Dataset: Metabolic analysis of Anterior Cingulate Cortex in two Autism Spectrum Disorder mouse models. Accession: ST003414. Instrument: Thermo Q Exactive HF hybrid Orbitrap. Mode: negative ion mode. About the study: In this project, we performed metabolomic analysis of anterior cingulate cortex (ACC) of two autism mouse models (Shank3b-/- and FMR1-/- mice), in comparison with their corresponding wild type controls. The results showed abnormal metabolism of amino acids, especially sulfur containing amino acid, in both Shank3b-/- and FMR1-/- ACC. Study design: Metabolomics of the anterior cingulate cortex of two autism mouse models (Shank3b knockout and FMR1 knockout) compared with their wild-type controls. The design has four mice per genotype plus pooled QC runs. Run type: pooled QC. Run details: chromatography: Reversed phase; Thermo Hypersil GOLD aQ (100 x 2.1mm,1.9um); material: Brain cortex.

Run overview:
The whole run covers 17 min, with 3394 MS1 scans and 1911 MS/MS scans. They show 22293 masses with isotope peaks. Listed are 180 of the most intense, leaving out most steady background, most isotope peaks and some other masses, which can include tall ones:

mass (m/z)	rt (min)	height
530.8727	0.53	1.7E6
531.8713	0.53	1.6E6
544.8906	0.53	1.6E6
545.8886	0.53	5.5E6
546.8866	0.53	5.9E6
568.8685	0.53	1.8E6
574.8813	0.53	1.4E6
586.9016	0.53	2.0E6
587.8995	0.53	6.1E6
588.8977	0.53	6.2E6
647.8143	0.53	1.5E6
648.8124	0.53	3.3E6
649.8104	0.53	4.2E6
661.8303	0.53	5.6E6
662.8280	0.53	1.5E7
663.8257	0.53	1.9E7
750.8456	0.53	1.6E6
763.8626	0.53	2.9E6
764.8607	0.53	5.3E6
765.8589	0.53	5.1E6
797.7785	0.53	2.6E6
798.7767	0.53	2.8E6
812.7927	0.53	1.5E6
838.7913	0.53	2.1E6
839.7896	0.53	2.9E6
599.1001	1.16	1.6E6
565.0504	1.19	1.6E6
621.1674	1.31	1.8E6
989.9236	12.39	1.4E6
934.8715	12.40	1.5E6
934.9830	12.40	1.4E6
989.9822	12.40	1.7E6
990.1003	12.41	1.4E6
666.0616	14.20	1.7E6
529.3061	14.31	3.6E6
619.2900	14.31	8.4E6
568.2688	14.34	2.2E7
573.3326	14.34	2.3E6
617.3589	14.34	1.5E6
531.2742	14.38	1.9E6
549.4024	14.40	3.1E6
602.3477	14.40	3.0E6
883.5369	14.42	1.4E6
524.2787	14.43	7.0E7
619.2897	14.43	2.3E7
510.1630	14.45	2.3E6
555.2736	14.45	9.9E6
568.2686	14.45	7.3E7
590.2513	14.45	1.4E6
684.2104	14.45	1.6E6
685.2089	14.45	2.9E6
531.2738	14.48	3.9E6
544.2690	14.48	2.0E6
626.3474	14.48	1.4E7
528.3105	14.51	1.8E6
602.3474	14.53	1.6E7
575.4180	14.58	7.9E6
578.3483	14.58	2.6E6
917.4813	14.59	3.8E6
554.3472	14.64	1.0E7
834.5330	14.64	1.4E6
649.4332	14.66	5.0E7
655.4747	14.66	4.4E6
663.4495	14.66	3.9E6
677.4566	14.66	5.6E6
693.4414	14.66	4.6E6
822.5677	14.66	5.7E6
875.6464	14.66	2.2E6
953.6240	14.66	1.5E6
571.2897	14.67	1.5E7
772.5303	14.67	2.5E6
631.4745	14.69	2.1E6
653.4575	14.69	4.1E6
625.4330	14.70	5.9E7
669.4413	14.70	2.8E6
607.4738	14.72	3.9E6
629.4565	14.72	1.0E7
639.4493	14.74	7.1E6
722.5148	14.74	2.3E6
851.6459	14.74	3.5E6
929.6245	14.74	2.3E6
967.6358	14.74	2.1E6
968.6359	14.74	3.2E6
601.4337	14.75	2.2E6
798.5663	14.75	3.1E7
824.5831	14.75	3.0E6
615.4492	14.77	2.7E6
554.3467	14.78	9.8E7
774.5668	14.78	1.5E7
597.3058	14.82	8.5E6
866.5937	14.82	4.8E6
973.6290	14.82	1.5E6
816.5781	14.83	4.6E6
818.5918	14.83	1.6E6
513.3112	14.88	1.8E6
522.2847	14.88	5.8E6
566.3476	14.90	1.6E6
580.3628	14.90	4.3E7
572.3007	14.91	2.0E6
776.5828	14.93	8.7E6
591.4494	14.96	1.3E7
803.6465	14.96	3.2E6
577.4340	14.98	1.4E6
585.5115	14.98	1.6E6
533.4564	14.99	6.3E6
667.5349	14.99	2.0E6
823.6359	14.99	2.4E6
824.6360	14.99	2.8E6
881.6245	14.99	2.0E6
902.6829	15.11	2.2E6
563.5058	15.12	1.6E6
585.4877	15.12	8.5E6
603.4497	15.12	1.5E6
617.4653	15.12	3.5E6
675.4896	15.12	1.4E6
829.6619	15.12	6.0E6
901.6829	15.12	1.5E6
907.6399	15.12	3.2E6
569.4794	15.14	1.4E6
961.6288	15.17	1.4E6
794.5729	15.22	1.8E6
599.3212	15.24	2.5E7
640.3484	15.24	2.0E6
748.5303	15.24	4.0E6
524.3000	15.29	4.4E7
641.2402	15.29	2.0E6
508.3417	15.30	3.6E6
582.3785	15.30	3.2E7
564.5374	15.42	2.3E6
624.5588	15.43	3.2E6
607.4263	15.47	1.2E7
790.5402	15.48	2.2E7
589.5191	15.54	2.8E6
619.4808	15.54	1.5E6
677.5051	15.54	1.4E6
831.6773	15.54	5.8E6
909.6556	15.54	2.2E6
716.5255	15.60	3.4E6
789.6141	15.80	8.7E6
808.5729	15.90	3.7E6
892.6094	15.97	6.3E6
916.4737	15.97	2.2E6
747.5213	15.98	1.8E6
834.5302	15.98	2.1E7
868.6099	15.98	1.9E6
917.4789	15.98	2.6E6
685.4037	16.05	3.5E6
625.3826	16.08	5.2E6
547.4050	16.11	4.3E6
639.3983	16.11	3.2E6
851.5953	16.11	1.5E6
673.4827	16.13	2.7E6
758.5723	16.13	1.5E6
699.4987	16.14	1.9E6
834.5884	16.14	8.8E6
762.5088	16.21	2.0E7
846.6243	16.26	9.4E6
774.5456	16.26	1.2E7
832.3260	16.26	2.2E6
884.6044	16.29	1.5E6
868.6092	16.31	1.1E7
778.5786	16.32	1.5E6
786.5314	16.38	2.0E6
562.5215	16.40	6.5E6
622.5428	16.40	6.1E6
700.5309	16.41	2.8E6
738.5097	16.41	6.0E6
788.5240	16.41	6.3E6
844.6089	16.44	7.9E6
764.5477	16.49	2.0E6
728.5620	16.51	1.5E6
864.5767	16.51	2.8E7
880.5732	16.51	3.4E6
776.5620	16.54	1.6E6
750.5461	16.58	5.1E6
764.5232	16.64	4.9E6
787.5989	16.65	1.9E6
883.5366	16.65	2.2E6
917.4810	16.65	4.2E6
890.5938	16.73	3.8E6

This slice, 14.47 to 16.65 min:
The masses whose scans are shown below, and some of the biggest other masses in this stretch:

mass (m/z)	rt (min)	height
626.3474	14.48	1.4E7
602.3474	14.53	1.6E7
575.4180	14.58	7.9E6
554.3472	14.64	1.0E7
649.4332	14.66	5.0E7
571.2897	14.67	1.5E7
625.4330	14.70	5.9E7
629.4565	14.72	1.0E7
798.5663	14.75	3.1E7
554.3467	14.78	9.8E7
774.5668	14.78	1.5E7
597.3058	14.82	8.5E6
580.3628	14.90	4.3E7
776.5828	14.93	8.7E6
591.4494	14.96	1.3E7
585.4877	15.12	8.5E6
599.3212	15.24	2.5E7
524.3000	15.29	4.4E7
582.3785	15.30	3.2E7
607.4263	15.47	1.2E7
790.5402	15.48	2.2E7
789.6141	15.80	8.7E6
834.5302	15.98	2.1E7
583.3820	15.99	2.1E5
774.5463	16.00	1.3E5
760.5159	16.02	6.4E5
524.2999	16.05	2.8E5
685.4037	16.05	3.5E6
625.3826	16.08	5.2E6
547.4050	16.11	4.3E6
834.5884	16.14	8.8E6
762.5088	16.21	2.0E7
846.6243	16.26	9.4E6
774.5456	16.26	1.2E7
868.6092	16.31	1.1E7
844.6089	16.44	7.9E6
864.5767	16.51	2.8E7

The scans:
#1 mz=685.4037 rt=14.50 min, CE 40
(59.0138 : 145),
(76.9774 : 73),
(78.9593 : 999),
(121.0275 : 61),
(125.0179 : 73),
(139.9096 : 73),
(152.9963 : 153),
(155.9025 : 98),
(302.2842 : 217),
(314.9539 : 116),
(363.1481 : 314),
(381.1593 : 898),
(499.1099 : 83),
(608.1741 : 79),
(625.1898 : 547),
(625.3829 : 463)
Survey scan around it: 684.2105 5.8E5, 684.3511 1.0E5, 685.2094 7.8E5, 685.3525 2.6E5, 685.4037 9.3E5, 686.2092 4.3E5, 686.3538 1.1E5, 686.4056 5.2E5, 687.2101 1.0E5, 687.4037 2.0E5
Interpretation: Precursor loses C2H4O2 to 625.3829. The spectrum may be mixed.

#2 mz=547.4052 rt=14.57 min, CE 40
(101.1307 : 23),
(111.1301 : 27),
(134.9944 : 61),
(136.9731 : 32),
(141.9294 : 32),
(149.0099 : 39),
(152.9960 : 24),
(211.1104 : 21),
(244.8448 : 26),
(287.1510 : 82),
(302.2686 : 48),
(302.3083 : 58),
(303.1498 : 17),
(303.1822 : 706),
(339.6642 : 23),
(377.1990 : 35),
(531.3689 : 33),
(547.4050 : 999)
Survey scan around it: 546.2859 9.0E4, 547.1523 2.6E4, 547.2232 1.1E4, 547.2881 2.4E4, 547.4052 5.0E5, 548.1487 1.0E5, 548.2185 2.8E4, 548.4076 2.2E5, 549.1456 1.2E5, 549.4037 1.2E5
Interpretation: Formula candidates: C30H59O6S-, score 0.24.

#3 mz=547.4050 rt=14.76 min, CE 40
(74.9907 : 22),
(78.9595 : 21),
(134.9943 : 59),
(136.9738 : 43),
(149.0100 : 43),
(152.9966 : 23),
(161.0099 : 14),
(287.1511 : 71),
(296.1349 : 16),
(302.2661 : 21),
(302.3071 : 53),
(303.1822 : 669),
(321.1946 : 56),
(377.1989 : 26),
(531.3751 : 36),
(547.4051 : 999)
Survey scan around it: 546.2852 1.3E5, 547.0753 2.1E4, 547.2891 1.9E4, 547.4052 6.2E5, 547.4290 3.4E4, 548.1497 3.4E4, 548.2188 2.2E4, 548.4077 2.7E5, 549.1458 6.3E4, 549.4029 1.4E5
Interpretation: Formula candidates: C30H59O6S-, score 0.63. The first would be C30H60O6S as [M-H]-. Assuming C30H59O6S-: fragments: 531.3751 C29H55O6S-, 303.1822 C15H27O6-, 287.1511 C14H23O6-, 149.0100 C4H5O6-, 134.9943 C3H3O6-.

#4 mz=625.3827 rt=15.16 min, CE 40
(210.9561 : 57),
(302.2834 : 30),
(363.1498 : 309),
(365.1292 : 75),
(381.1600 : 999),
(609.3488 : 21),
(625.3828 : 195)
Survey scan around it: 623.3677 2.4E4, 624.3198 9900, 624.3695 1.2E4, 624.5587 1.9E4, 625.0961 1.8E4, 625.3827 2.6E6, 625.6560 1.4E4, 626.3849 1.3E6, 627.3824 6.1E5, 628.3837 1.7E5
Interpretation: Formula candidates: C31H61O8S2-, score 0.87. The first would be C31H62O8S2 as [M-H]-. Assuming C31H61O8S2-: assigned ions: 381.1600 C16H29O8S-, 365.1292 C15H25O8S-, 363.1498 C16H27O7S-, 210.9561 C4H3O8S-.

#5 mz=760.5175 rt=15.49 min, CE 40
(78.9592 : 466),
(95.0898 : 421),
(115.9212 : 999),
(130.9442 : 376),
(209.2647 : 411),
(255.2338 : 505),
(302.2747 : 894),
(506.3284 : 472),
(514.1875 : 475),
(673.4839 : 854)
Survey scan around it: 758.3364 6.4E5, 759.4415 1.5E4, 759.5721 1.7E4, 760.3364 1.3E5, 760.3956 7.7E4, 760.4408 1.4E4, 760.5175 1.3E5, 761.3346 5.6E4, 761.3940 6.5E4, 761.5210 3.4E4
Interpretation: Ion formula probably C40H75NO10P-. This scan alone may not settle the call. The spectrum may be mixed.

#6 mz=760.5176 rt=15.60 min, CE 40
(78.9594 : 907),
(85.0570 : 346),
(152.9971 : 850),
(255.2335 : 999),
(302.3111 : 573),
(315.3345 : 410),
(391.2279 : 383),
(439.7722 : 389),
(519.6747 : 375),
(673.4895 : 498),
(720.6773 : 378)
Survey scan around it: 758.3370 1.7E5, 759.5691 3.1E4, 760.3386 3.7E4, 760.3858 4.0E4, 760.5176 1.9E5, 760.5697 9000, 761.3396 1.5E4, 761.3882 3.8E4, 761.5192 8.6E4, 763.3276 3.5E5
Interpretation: C40H75NO10P-; most likely C40H76NO10P as [M-H]-. No structure assigned. Likely class: Glycerophospholipids. This scan alone may not settle the call.
Fragment ions: 78.9594 O3P- | 152.9971 C3H6O5P- | 255.2335 C16H31O2- | 391.2279 C26H31O3-

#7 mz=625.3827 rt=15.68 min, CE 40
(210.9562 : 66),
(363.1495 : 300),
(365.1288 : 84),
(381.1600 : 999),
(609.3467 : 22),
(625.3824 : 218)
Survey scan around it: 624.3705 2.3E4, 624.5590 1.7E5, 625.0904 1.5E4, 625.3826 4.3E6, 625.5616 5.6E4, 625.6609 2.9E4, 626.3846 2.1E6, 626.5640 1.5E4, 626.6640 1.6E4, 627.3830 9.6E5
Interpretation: Formula candidates: C31H61O8S2-, score 0.89. The first would be C31H62O8S2 as [M-H]-. Assuming C31H61O8S2-: assigned ions: 381.1600 C16H29O8S-, 365.1288 C15H25O8S-, 363.1495 C16H27O7S-, 210.9562 C4H3O8S-.

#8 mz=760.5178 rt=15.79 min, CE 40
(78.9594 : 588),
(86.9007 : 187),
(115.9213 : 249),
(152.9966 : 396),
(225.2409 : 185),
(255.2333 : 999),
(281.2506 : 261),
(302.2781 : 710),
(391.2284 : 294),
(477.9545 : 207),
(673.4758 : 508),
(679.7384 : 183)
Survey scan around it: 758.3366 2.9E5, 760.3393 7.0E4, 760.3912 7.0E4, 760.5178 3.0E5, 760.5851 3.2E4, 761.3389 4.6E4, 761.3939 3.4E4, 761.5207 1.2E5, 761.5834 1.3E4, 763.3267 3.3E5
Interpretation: C40H75NO10P-; most likely C40H76NO10P as [M-H]-. No structure assigned.

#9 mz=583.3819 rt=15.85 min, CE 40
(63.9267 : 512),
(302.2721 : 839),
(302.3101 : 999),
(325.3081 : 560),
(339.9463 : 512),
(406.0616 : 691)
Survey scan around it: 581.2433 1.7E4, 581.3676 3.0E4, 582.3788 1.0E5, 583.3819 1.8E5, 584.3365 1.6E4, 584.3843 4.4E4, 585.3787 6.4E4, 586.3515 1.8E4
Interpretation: Ion formula probably C28H57NO9P-. What was isolated is the M+1 isotope of that ion.

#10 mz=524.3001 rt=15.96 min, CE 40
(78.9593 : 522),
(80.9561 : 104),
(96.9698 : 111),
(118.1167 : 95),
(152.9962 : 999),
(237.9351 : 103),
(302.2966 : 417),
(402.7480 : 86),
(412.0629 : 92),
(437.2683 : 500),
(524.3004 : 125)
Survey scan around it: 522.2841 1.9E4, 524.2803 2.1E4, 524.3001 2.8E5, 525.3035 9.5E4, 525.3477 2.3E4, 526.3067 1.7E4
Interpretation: Probably LPS 18:0, C24H48NO9P, as [M-H]-.
Fragment ions: 78.9593 O3P- | 96.9698 H2O4P- | 152.9962 C3H6O5P- | 437.2683 C21H42O7P- | 524.3004 C24H47NO9P- precursor

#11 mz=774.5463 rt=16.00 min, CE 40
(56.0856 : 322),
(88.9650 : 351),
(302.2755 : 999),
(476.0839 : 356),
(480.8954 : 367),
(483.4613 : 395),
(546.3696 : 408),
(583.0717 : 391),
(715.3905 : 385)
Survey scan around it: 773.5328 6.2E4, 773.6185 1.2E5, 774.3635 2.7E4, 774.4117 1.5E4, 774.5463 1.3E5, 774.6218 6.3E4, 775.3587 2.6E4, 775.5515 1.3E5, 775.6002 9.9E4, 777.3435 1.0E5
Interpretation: Ion formula probably C45H77NO7P-. This scan alone may not settle the call. Some main peaks are unassigned, so the spectrum may be mixed.

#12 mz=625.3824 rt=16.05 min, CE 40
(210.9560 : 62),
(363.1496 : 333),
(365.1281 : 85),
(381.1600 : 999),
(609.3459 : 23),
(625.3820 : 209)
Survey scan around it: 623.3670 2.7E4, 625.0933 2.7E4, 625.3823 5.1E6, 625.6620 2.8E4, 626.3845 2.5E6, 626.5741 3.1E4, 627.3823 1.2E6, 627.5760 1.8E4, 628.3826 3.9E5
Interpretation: Formula candidates: C31H61O8S2-, score 0.40.

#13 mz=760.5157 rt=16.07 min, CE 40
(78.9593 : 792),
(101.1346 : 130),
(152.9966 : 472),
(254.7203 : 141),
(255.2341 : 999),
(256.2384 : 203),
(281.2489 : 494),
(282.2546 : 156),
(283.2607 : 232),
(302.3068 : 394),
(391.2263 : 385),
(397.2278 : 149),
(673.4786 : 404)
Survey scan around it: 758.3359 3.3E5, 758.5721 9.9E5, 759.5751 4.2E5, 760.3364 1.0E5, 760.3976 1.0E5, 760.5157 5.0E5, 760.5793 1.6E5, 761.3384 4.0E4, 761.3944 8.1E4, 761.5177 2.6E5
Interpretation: C40H75NO10P-; most likely C40H76NO10P as [M-H]-. No structure assigned. Likely class: Glycerophospholipids.
Fragment ions: 78.9593 O3P- | 101.1346 C7H17- | 152.9966 C3H6O5P- | 255.2341 C16H31O2- | 281.2489 C18H33O2- | 302.3068 C18H40NO2- | 391.2263 C19H36O6P- | 397.2278 C24H31NO4-•

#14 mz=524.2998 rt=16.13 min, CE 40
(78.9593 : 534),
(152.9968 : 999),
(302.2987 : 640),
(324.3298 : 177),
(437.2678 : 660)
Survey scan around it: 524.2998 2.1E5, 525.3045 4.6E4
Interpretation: Probably LPS 18:0, C24H48NO9P, as [M-H]-.
Fragment ions: 78.9593 O3P- | 152.9968 C3H6O5P- | 437.2678 C21H42O7P-

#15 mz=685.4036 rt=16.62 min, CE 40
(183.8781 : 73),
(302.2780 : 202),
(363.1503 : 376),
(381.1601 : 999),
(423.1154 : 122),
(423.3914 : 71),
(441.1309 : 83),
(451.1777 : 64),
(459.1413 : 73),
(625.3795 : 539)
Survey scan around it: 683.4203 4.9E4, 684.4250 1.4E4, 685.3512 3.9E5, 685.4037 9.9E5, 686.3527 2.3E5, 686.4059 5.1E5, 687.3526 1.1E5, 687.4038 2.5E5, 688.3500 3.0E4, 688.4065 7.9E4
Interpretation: Formula candidates: C36H63O8P2-, score 0.16.

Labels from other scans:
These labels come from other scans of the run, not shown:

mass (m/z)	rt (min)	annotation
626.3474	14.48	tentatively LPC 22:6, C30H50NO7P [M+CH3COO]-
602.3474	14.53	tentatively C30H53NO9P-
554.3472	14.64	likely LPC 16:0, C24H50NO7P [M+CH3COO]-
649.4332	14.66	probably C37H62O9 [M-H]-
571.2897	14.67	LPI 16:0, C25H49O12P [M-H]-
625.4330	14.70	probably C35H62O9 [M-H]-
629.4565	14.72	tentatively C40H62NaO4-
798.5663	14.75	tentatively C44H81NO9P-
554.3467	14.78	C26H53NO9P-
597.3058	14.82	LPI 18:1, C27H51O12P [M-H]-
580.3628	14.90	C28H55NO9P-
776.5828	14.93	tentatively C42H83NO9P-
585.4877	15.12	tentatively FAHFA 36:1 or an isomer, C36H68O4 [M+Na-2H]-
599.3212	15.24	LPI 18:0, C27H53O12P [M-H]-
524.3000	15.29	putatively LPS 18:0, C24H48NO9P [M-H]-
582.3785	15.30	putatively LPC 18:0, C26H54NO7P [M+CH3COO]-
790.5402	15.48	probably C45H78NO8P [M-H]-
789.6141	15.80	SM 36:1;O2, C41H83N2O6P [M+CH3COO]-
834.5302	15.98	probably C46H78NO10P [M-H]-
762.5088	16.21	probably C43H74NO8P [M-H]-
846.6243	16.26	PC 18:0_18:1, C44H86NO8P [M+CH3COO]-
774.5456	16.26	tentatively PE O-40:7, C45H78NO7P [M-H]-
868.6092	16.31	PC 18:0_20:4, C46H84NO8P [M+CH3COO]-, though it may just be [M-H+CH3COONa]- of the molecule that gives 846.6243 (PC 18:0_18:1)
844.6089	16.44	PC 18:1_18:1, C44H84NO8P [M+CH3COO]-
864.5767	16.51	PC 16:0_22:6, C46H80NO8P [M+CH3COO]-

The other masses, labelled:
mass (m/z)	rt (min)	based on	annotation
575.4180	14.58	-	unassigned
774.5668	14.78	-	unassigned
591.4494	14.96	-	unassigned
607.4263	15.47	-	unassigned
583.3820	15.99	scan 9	perhaps an isotope peak of C28H57NO9P-
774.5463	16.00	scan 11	tentatively C45H77NO7P- (the spectrum may be mixed)
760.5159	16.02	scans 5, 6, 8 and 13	probably C40H76NO10P [M-H]-
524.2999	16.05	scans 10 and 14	likely LPS 18:0, C24H48NO9P [M-H]-
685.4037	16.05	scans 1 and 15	unassigned
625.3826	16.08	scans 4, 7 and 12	unassigned
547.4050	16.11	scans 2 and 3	unassigned
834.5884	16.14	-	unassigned